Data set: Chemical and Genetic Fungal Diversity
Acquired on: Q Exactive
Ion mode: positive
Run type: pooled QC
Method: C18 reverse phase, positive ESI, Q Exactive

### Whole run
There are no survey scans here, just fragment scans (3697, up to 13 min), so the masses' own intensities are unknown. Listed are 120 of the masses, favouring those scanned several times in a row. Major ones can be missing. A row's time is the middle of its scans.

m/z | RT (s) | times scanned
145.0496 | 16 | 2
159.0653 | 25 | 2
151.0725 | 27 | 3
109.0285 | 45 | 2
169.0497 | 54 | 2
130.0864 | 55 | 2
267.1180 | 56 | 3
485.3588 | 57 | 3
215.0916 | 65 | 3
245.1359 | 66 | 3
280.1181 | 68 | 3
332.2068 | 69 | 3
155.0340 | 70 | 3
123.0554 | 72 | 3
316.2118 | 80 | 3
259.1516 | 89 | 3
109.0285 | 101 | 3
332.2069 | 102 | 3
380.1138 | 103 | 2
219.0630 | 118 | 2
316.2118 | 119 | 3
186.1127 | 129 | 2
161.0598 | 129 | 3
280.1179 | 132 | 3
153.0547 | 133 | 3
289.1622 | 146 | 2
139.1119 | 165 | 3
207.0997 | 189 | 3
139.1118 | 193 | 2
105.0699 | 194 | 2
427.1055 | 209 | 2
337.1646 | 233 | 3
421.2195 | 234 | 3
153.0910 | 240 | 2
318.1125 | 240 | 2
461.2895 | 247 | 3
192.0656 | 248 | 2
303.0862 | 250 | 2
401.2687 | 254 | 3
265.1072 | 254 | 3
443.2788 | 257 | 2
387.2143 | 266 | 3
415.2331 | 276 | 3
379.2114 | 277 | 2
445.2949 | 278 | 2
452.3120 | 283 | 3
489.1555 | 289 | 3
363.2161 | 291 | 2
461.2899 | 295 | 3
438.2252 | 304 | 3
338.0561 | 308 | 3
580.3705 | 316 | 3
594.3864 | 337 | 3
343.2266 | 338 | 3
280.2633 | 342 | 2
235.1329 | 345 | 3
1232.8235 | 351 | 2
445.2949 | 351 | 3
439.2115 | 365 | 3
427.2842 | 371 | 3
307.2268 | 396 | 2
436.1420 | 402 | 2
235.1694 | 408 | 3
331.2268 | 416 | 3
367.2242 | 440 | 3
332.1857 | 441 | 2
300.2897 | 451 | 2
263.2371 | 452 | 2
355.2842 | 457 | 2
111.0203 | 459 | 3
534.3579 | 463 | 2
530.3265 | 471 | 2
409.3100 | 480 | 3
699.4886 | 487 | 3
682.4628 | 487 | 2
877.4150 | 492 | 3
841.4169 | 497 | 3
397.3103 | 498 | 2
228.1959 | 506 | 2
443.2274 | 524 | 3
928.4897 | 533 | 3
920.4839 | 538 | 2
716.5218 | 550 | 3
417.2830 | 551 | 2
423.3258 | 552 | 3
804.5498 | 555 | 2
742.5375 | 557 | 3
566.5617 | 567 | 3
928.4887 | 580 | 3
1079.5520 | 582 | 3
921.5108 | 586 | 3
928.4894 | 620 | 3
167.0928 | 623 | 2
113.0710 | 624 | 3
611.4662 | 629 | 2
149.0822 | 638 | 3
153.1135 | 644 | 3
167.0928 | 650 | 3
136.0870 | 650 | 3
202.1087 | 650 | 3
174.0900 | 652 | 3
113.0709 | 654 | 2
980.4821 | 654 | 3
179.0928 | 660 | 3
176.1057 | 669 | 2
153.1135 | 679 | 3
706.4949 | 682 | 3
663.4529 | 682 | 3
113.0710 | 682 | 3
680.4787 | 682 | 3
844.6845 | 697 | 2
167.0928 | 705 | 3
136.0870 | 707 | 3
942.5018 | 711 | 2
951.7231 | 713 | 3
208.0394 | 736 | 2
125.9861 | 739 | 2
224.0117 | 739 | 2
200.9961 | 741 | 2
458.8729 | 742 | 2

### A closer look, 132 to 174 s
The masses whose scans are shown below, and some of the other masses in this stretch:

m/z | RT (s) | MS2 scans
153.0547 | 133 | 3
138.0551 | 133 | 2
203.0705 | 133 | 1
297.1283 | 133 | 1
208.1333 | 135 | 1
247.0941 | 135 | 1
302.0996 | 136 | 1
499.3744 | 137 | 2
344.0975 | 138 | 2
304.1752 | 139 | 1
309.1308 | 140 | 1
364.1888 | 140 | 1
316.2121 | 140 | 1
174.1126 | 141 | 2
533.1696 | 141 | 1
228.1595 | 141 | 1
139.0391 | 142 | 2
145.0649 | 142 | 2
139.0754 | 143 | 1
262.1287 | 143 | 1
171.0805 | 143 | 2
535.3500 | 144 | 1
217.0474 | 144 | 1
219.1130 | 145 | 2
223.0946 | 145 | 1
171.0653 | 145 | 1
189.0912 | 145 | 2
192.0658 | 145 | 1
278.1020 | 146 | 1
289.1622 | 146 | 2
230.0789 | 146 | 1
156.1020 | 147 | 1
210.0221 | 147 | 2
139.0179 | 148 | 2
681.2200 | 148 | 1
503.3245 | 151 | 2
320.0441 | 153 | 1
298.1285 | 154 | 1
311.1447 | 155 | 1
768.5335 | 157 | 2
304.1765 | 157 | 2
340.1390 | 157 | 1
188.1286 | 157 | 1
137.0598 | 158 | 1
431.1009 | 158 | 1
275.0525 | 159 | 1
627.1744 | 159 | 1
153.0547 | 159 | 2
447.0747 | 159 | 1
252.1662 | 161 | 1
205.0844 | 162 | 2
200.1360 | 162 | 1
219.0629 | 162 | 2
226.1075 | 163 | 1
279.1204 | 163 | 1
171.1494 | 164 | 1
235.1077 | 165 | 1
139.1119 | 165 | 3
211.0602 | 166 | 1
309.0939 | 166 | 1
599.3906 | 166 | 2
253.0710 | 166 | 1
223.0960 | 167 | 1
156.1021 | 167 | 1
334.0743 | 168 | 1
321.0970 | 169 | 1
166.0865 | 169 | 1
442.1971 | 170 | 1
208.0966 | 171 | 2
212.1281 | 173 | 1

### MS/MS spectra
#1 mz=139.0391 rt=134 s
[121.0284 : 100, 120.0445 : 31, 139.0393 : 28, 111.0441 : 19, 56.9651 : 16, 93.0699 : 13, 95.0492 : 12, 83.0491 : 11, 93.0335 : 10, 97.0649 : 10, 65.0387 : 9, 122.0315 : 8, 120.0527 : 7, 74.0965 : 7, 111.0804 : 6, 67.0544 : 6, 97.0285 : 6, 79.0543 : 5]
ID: C7H7O3+; most likely C7H6O3 as [M+H]+. No structure assigned.
Chance of each structure for C7H6O3 [M+H]+:
  3-(furan-2-yl)prop-2-enoic acid, O=C(O)C=Cc1ccco1 (7%)
  5-(2-oxopropylidene)furan-2-one, CC(=O)C=C1C=CC(=O)O1 (5%)
  other (88%)
Annotated peaks:
  65.0387 C5H5+ loss of C2H2O3
  67.0544 C5H7+ loss of C2O3
  83.0491 C5H7O+ loss of C2O2
  93.0335 C6H5O+ loss of CH2O2
  95.0492 C6H7O+ loss of CO2
  97.0285 C5H5O2+ loss of C2H2O
  111.0441 C6H7O2+ loss of CO
  121.0284 C7H5O2+ loss of H2O
  139.0393 C7H7O3+ (precursor)

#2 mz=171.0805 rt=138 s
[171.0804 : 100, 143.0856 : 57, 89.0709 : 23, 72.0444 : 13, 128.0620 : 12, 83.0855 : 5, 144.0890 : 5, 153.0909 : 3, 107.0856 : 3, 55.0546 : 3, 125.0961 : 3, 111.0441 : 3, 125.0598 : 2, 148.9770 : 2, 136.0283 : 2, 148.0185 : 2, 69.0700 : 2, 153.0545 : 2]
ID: C12H11O+; most likely C12H10O as [M+H]+. No structure assigned.
Annotated peaks:
  55.0546 C4H7+
  128.0620 C10H8+•
  143.0856 C11H11+ loss of CO
  171.0804 C12H11O+ (precursor)

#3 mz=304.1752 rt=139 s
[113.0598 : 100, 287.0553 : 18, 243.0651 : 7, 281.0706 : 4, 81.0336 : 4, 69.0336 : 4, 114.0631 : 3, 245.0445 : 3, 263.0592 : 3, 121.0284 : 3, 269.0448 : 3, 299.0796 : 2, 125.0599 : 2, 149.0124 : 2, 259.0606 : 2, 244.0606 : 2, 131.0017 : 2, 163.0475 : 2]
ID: [M+NH4]+ of C14H22O6; best candidate, uncertain: C=C(C)C(=O)OCCOCCOCCOC(=O)C(=C)C.
Chance of each structure for C14H22O6 [M+NH4]+:
  C=C(C)C(=O)OCCOCCOCCOC(=O)C(=C)C (62%)
  other (38%)
Annotated peaks:
  113.0598 C6H9O2+

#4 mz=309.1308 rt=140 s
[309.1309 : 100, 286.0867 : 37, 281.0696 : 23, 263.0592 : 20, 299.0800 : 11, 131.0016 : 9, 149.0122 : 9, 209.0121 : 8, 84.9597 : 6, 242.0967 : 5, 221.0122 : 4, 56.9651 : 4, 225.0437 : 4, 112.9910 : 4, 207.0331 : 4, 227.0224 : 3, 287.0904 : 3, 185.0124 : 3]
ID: Appears at about the same time as scan 3, and together they fit one molecule, C14H22O6, as [M+NH4]+ there and [M+Na]+ here. The ion is then C14H22NaO6+.

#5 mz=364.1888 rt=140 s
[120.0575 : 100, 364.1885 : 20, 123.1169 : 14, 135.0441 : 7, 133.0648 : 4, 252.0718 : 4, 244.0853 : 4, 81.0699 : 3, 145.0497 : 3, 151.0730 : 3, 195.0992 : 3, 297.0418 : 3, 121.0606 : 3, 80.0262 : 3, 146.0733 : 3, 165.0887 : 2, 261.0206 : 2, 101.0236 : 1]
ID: C17H31ClNO5+; most likely C17H30ClNO5 as [M+H]+. No structure assigned.
Chance of each structure for C17H30ClNO5 [M+H]+:
  CC1(C)CC(OC(=O)CCC(=O)OCCO)CC(C)(C)N1CCCl (in silico) (18%)
  other (82%)
Annotated peaks:
  120.0575 C5H11ClN+
  123.1169 C9H15+
  133.0648 C9H9O+
  135.0441 C8H7O2+
  364.1885 C17H31ClNO5+ (precursor)

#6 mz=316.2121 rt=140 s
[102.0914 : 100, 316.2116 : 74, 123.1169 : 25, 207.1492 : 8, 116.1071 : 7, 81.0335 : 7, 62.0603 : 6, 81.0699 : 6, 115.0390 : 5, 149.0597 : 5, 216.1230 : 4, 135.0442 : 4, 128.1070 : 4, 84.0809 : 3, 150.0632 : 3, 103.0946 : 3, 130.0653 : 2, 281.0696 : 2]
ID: [M+H]+ of C16H29NO5; a weak lead is COC(=O)CCC(=O)OCCN1C(C)(C)CC(O)CC1(C)C or something close to it.
Chance of each structure for C16H29NO5 [M+H]+:
  COC(=O)CCC(=O)OCCN1C(C)(C)CC(O)CC1(C)C (20%)
  C=C(CC(=O)OC)OOCCN1C(C)(C)CC(O)CC1(C)C (6%)
  COC(=O)CCC(=O)OCCN1C(C)(C)CCC(O)C1(C)C (5%)
  COC(=O)CCC(=O)OC1CC(C)(C)N(CCO)C(C)(C)C1 (in silico) (3%)
  other (66%)
Annotated peaks:
  62.0603 C2H8NO+
  81.0335 C5H5O+
  81.0699 C6H9+
  102.0914 C5H12NO+
  115.0390 C5H7O3+
  116.1071 C6H14NO+
  123.1169 C9H15+
  149.0597 C9H9O2+
  216.1230 C10H18NO4+
  316.2116 C16H30NO5+ (precursor)

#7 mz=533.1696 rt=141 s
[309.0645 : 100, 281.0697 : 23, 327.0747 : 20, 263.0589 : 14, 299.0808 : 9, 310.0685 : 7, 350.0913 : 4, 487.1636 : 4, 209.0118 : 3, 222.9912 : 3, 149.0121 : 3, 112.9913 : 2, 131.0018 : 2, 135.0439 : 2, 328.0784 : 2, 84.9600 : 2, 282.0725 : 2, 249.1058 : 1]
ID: Formula candidates: C24H29N4O8S+, score 0.14.

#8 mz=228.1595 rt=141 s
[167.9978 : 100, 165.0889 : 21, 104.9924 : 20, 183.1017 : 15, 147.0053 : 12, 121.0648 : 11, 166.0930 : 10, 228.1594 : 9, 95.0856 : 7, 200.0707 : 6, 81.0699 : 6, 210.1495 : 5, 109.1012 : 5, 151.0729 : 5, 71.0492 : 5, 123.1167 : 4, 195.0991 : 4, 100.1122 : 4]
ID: Composition C12H22NO3+; not identified further. A better scan would help confirm this. Much of the strong signal is not assigned to this ion.

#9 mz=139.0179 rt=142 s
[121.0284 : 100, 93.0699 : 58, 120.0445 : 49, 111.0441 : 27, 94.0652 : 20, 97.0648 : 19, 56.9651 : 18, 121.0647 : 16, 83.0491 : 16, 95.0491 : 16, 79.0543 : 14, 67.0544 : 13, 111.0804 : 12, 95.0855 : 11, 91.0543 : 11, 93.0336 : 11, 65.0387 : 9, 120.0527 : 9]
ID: Small ions: 65.0387 C5H5+.

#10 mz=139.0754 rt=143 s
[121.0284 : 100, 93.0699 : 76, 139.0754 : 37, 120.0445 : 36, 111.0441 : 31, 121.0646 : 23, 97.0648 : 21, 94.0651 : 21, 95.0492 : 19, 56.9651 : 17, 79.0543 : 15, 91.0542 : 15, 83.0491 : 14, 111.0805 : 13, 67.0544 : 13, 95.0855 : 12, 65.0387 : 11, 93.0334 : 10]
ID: Composition C8H11O2+; not identified further.
Annotated peaks:
  65.0387 C5H5+ loss of C3H6O2
  67.0544 C5H7+ loss of C3H4O2
  79.0543 C6H7+ loss of C2H4O2
  83.0491 C5H7O+ loss of C3H4O
  91.0542 C7H7+ loss of CH4O2
  93.0334 C6H5O+ loss of C2H6O
  93.0699 C7H9+ loss of CH2O2
  95.0492 C6H7O+ loss of C2H4O
  95.0855 C7H11+ loss of CO2
  97.0648 C6H9O+ loss of C2H2O
  111.0441 C6H7O2+ loss of C2H4
  111.0805 C7H11O+ loss of CO
  121.0646 C8H9O+ loss of H2O
  139.0754 C8H11O2+ (precursor)

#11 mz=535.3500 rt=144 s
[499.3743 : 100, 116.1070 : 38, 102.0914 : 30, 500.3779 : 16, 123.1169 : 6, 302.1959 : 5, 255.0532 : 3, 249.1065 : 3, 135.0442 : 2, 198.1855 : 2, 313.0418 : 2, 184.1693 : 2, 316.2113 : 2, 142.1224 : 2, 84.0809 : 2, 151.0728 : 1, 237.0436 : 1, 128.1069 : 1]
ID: Mass differences fit HCl to 499.3743. Small ions: 123.1169 C9H15+, 116.1070 C6H14NO+, 102.0914 C5H12NO+.

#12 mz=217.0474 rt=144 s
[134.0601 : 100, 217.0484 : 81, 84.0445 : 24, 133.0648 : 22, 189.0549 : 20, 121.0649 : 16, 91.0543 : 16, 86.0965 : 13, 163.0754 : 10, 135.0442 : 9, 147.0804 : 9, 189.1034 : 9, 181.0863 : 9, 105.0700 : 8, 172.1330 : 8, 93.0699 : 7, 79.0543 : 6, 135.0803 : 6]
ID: Small ions: 121.0649 C8H9O+, 105.0700 C8H9+, 93.0699 C7H9+, 91.0543 C7H7+, 84.0445 C4H6NO+, 79.0543 C6H7+. Often a marker: 91.0543 (benzyl or tropylium), 84.0445 (glutamate or glutamine fragment); isomers are possible.

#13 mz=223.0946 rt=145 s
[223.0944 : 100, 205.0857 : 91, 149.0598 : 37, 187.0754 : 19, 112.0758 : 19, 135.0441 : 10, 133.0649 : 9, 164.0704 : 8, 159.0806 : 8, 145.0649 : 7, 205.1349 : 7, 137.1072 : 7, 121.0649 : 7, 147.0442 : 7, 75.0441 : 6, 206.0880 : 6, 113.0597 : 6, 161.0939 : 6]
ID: Tentative composition C10H16NaO4+. A better scan would help confirm this.

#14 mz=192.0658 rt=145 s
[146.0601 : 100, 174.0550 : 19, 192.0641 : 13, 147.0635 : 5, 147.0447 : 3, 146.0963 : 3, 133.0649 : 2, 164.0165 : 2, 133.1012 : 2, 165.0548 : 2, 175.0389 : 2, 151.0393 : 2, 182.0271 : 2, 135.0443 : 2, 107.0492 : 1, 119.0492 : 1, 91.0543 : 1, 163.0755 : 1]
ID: [M+H]+ of C10H9NO3, probably (2-oxo-2,3-dihydro-1H-indol-3-yl)acetic acid, O=C(O)CC1C(O)=Nc2ccccc21.
Chance of each structure for C10H9NO3 [M+H]+:
  (2-oxo-2,3-dihydro-1H-indol-3-yl)acetic acid, O=C(O)CC1C(O)=Nc2ccccc21 (76%)
  4-hydroxy-1,2-dihydroquinoline-2-carboxylic acid, O=C(O)C1C=C(O)c2ccccc2N1 (3%)
  other (21%)
Annotated peaks:
  146.0601 C9H8NO+ loss of CH2O2
  174.0550 C10H8NO2+ loss of H2O
  192.0641 C10H10NO3+ (precursor)

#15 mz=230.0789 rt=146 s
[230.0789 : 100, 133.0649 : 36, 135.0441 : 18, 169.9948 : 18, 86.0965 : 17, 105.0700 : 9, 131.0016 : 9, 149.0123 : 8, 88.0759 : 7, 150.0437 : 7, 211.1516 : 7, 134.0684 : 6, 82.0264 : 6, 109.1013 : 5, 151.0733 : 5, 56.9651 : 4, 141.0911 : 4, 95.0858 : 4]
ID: Tentative composition C11H13NNaO3+.
Annotated peaks:
  82.0264 C2H5NNaO+
  88.0759 C4H10NO+
  95.0858 C7H11+
  105.0700 C8H9+
  109.1013 C8H13+
  133.0649 C9H9O+ loss of C2H4NNaO2
  135.0441 C8H7O2+ loss of C3H6NNaO
  230.0789 C11H13NNaO3+ (precursor)

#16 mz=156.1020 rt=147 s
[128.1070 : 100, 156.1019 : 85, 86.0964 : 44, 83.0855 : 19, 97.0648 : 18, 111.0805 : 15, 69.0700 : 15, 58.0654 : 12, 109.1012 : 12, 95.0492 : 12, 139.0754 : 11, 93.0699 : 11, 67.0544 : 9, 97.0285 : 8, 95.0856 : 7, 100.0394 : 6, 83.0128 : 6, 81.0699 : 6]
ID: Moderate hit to Bemegride, CCC1(C)CC(=O)NC(=O)C1; C8H13NO2 as [M+H]+. The formula is firmer than the structure.
Annotated peaks:
  67.0544 C5H7+ loss of C3H7NO2
  69.0700 C5H9+ loss of C3H5NO2
  83.0855 C6H11+ loss of C2H3NO2
  86.0964 C5H12N+ loss of C3H2O2
  93.0699 C7H9+ loss of CH5NO2
  97.0648 C6H9O+ loss of C2H5NO
  111.0805 C7H11O+ loss of CH3NO
  128.1070 C7H14NO+ loss of CO
  139.0754 C8H11O2+ loss of NH3
  156.1019 C8H14NO2+ (precursor)

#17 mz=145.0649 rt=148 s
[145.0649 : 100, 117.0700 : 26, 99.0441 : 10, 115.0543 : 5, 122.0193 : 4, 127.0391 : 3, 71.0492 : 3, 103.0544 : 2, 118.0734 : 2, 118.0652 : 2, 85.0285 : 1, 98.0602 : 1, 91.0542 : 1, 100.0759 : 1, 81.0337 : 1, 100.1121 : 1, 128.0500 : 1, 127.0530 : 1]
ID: Composition C10H9O+; not identified further.
Annotated peaks:
  91.0542 C7H7+ loss of C3H2O
  103.0544 C8H7+ loss of C2H2O
  115.0543 C9H7+ loss of CH2O
  117.0700 C9H9+ loss of CO
  145.0649 C10H9O+ (precursor)

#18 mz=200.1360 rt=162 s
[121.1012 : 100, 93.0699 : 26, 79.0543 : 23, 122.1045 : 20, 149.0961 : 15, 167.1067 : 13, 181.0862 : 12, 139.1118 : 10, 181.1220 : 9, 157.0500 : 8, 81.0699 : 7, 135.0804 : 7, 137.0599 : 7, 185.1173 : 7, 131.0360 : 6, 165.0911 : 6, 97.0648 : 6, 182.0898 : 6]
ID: C11H19O3+; most likely C11H18O3 as [M+H]+. No structure assigned. What was isolated is the M+1 isotope of that ion.

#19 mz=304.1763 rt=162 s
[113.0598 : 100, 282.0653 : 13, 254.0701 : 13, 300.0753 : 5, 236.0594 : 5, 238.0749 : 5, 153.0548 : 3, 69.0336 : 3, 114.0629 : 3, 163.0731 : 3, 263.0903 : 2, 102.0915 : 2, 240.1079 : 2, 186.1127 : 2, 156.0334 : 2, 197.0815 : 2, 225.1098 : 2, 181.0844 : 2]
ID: [M+NH4]+ of C14H22O6; best candidate, uncertain: C=C(C)C(=O)OCCOCCOCCOC(=O)C(=C)C.
Chance of each structure for C14H22O6 [M+NH4]+:
  C=C(C)C(=O)OCCOCCOCCOC(=O)C(=C)C (63%)
  other (37%)
Annotated peaks:
  113.0598 C6H9O2+

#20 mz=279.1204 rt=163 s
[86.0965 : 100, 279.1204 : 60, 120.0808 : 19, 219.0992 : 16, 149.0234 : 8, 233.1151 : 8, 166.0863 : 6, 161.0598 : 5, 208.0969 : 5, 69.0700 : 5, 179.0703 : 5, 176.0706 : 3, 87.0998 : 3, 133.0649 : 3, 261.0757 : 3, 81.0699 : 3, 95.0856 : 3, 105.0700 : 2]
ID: Mass differences fit C2H4O2 to 219.0992. Small ions: 120.0808 C8H10N+, 86.0965 C5H12N+. Often a marker: 120.0808 (phenylalanine immonium), 86.0965 (leucine or isoleucine immonium); isomers are possible.

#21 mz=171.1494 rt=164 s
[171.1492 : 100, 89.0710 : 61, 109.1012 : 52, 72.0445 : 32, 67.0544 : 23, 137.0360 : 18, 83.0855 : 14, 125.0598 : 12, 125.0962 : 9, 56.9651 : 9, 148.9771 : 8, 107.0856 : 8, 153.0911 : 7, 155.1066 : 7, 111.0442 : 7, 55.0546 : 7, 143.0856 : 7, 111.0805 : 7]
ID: C9H19N2O+; most likely C9H18N2O as [M+H]+. No structure assigned.
Annotated peaks:
  55.0546 C4H7+
  67.0544 C5H7+
  72.0445 C3H6NO+ loss of C6H13N
  83.0855 C6H11+ loss of C3H8N2O
  89.0710 C3H9N2O+ loss of C6H10
  107.0856 C8H11+
  109.1012 C8H13+ loss of CH6N2O
  111.0805 C7H11O+ loss of C2H8N2
  125.0962 C8H13O+ loss of CH6N2
  171.1492 C9H19N2O+ (precursor)

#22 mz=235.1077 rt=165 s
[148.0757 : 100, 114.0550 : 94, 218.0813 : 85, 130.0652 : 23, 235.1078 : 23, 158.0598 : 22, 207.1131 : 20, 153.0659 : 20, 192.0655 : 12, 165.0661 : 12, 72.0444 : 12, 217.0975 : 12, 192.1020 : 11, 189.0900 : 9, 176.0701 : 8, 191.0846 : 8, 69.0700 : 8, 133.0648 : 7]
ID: C12H15N2O3+; most likely C12H14N2O3 as [M+H]+. No structure assigned.
Chance of each structure for C12H14N2O3 [M+H]+:
  N-[3-(2-formamidophenyl)-3-oxopropyl]acetamide, CC(=O)NCCC(=O)c1ccccc1NC=O (38%)
  other (62%)
Annotated peaks:
  69.0700 C5H9+
  72.0444 C3H6NO+
  114.0550 C5H8NO2+
  130.0652 C9H8N+
  133.0648 C9H9O+
  148.0757 C9H10NO+ loss of C3H5NO2
  153.0659 C7H9N2O2+ loss of C5H6O
  158.0598 C10H8NO+ loss of C2H7NO2
  165.0661 C8H9N2O2+ loss of C4H6O
  176.0701 C10H10NO2+ loss of C2H5NO
  192.0655 C10H10NO3+ loss of C2H5N
  192.1020 C11H14NO2+ loss of HNCO
  207.1131 C11H15N2O2+ loss of CO
  217.0975 C12H13N2O2+ loss of H2O
  218.0813 C12H12NO3+ loss of NH3
  235.1078 C12H15N2O3+ (precursor)

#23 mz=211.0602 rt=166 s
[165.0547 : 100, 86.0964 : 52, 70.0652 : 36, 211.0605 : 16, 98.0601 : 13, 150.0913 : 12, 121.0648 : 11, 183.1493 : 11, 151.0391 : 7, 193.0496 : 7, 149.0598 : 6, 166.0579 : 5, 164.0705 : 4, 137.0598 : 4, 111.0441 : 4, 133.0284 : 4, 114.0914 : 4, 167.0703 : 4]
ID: Mass differences fit CH2O2 to 165.0547. Small ions: 121.0648 C8H9O+.

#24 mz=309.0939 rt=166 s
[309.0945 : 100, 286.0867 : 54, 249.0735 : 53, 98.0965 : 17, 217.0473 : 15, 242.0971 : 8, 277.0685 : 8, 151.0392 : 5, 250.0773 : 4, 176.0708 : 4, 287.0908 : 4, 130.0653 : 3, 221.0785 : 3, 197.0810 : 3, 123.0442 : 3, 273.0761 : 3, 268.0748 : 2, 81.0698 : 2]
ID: C13H18NaO7+; most likely C13H18O7 as [M+Na]+. No structure assigned.

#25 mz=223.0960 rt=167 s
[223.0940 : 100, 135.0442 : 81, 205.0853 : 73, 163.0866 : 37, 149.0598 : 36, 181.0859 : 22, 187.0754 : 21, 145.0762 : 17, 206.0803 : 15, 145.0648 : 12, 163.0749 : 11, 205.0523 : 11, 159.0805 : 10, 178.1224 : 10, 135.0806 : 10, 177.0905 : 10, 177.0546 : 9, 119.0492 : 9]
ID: Mass differences fit H2O to 205.0853, 2 H2O to 187.0754, C2H2O to 181.0859, C2H4O2 to 163.0749. Small ions: 145.0762 C9H9N2+, 135.0806 C9H11O+.

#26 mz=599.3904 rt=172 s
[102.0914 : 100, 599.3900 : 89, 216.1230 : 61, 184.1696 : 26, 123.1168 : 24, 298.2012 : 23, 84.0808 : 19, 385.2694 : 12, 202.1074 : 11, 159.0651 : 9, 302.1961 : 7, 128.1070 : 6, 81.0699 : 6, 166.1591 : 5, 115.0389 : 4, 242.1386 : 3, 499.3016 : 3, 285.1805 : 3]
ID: Formula candidates: C31H55N2O9+, score 0.58. Under C31H55N2O9+: assigned ions: 385.2694 C20H37N2O5+, 302.1961 C15H28NO5+, 298.2012 C16H28NO4+, 216.1230 C10H18NO4+, 202.1074 C9H16NO4+, 184.1696 C11H22NO+, 166.1591 C11H20N+, 159.0651 C7H11O4+, 128.1070 C7H14NO+, 123.1168 C9H15+, 102.0914 C5H12NO+, 84.0808 C5H10N+, 81.0699 C6H9+.

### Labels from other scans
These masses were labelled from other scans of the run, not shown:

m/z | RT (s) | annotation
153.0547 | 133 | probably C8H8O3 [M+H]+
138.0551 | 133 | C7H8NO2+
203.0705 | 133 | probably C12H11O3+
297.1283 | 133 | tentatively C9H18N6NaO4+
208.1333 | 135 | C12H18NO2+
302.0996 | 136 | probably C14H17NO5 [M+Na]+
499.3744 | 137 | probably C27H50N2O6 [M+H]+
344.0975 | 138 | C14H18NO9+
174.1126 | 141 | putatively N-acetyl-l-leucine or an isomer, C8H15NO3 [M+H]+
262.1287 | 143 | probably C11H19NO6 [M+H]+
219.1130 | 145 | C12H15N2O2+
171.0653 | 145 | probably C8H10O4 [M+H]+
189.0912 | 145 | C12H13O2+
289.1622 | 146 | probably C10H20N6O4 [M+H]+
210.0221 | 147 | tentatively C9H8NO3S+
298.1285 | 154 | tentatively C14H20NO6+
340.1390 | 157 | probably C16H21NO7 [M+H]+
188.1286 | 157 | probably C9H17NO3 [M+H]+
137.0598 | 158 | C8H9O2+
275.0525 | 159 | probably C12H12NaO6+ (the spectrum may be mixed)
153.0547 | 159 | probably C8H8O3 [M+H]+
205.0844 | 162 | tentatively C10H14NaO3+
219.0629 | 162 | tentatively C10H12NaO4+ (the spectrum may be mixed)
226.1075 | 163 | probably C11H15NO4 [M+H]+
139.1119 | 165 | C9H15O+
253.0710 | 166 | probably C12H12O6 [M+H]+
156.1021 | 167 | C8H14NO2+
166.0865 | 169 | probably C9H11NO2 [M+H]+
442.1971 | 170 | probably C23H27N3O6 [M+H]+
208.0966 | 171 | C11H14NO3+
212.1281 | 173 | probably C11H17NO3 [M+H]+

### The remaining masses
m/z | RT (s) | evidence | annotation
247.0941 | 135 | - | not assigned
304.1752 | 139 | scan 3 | tentatively C=C(C)C(=O)OCCOCCOCCOC(=O)C(=C)C, C14H22O6 [M+NH4]+, usually a lab contaminant
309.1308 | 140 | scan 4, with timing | probably [M+Na]+ of the molecule that gives 304.1752 (tentatively C=C(C)C(=O)OCCOCCOCCOC(=O)C(=C)C), usually a lab contaminant
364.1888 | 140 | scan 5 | probably C17H30ClNO5 [M+H]+
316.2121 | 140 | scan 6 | tentatively COC(=O)CCC(=O)OCCN1C(C)(C)CC(O)CC1(C)C or an isomer, C16H29NO5 [M+H]+, usually a lab contaminant
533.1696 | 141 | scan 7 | not assigned
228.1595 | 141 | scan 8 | probably C12H22NO3+ (the spectrum may be mixed)
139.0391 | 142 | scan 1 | probably C7H6O3 [M+H]+
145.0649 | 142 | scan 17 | C10H9O+
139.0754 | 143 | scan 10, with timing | probably [M+H-NH3]+ of the molecule that gives 156.1020 (tentatively Bemegride or an isomer)
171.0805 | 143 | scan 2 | probably C12H10O [M+H]+
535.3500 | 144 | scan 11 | not assigned
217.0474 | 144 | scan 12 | not assigned
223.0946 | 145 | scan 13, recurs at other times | tentatively C10H16NaO4+ (perhaps background, or a peak's tail)
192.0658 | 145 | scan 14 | likely (2-oxo-2,3-dihydro-1H-indol-3-yl)acetic acid, C10H9NO3 [M+H]+
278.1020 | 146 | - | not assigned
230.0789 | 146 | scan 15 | tentatively C11H13NNaO3+
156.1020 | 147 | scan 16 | tentatively Bemegride or an isomer, C8H13NO2 [M+H]+
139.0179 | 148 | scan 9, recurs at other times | not assigned (perhaps background, or a peak's tail)
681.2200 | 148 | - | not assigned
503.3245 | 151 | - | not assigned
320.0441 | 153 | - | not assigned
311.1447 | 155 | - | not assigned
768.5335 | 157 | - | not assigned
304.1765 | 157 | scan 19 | tentatively C=C(C)C(=O)OCCOCCOCCOC(=O)C(=C)C, C14H22O6 [M+NH4]+, usually a lab contaminant
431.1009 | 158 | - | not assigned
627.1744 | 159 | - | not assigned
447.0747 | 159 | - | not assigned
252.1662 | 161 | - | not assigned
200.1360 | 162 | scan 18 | perhaps an isotope peak of C11H19O3+
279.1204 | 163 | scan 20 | not assigned
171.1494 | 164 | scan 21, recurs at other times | probably C9H18N2O [M+H]+ (perhaps background, or a peak's tail)
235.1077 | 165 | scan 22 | probably C12H14N2O3 [M+H]+
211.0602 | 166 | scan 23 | not assigned
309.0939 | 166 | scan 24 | probably C13H18O7 [M+Na]+
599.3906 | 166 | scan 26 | not assigned
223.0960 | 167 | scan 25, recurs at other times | not assigned (perhaps background, or a peak's tail)
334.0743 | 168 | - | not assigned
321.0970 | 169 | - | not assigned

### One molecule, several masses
- At 139 s, 2 masses probably come from one molecule, tentatively C=C(C)C(=O)OCCOCCOCCOC(=O)C(=C)C (C14H22O6), usually a lab contaminant: 304.1752 [M+NH4]+ and 309.1308 [M+Na]+.
- At 147 s, 2 masses probably come from one molecule, tentatively Bemegride or an isomer (C8H13NO2): 156.1020 [M+H]+ and 139.0754 [M+H-NH3]+.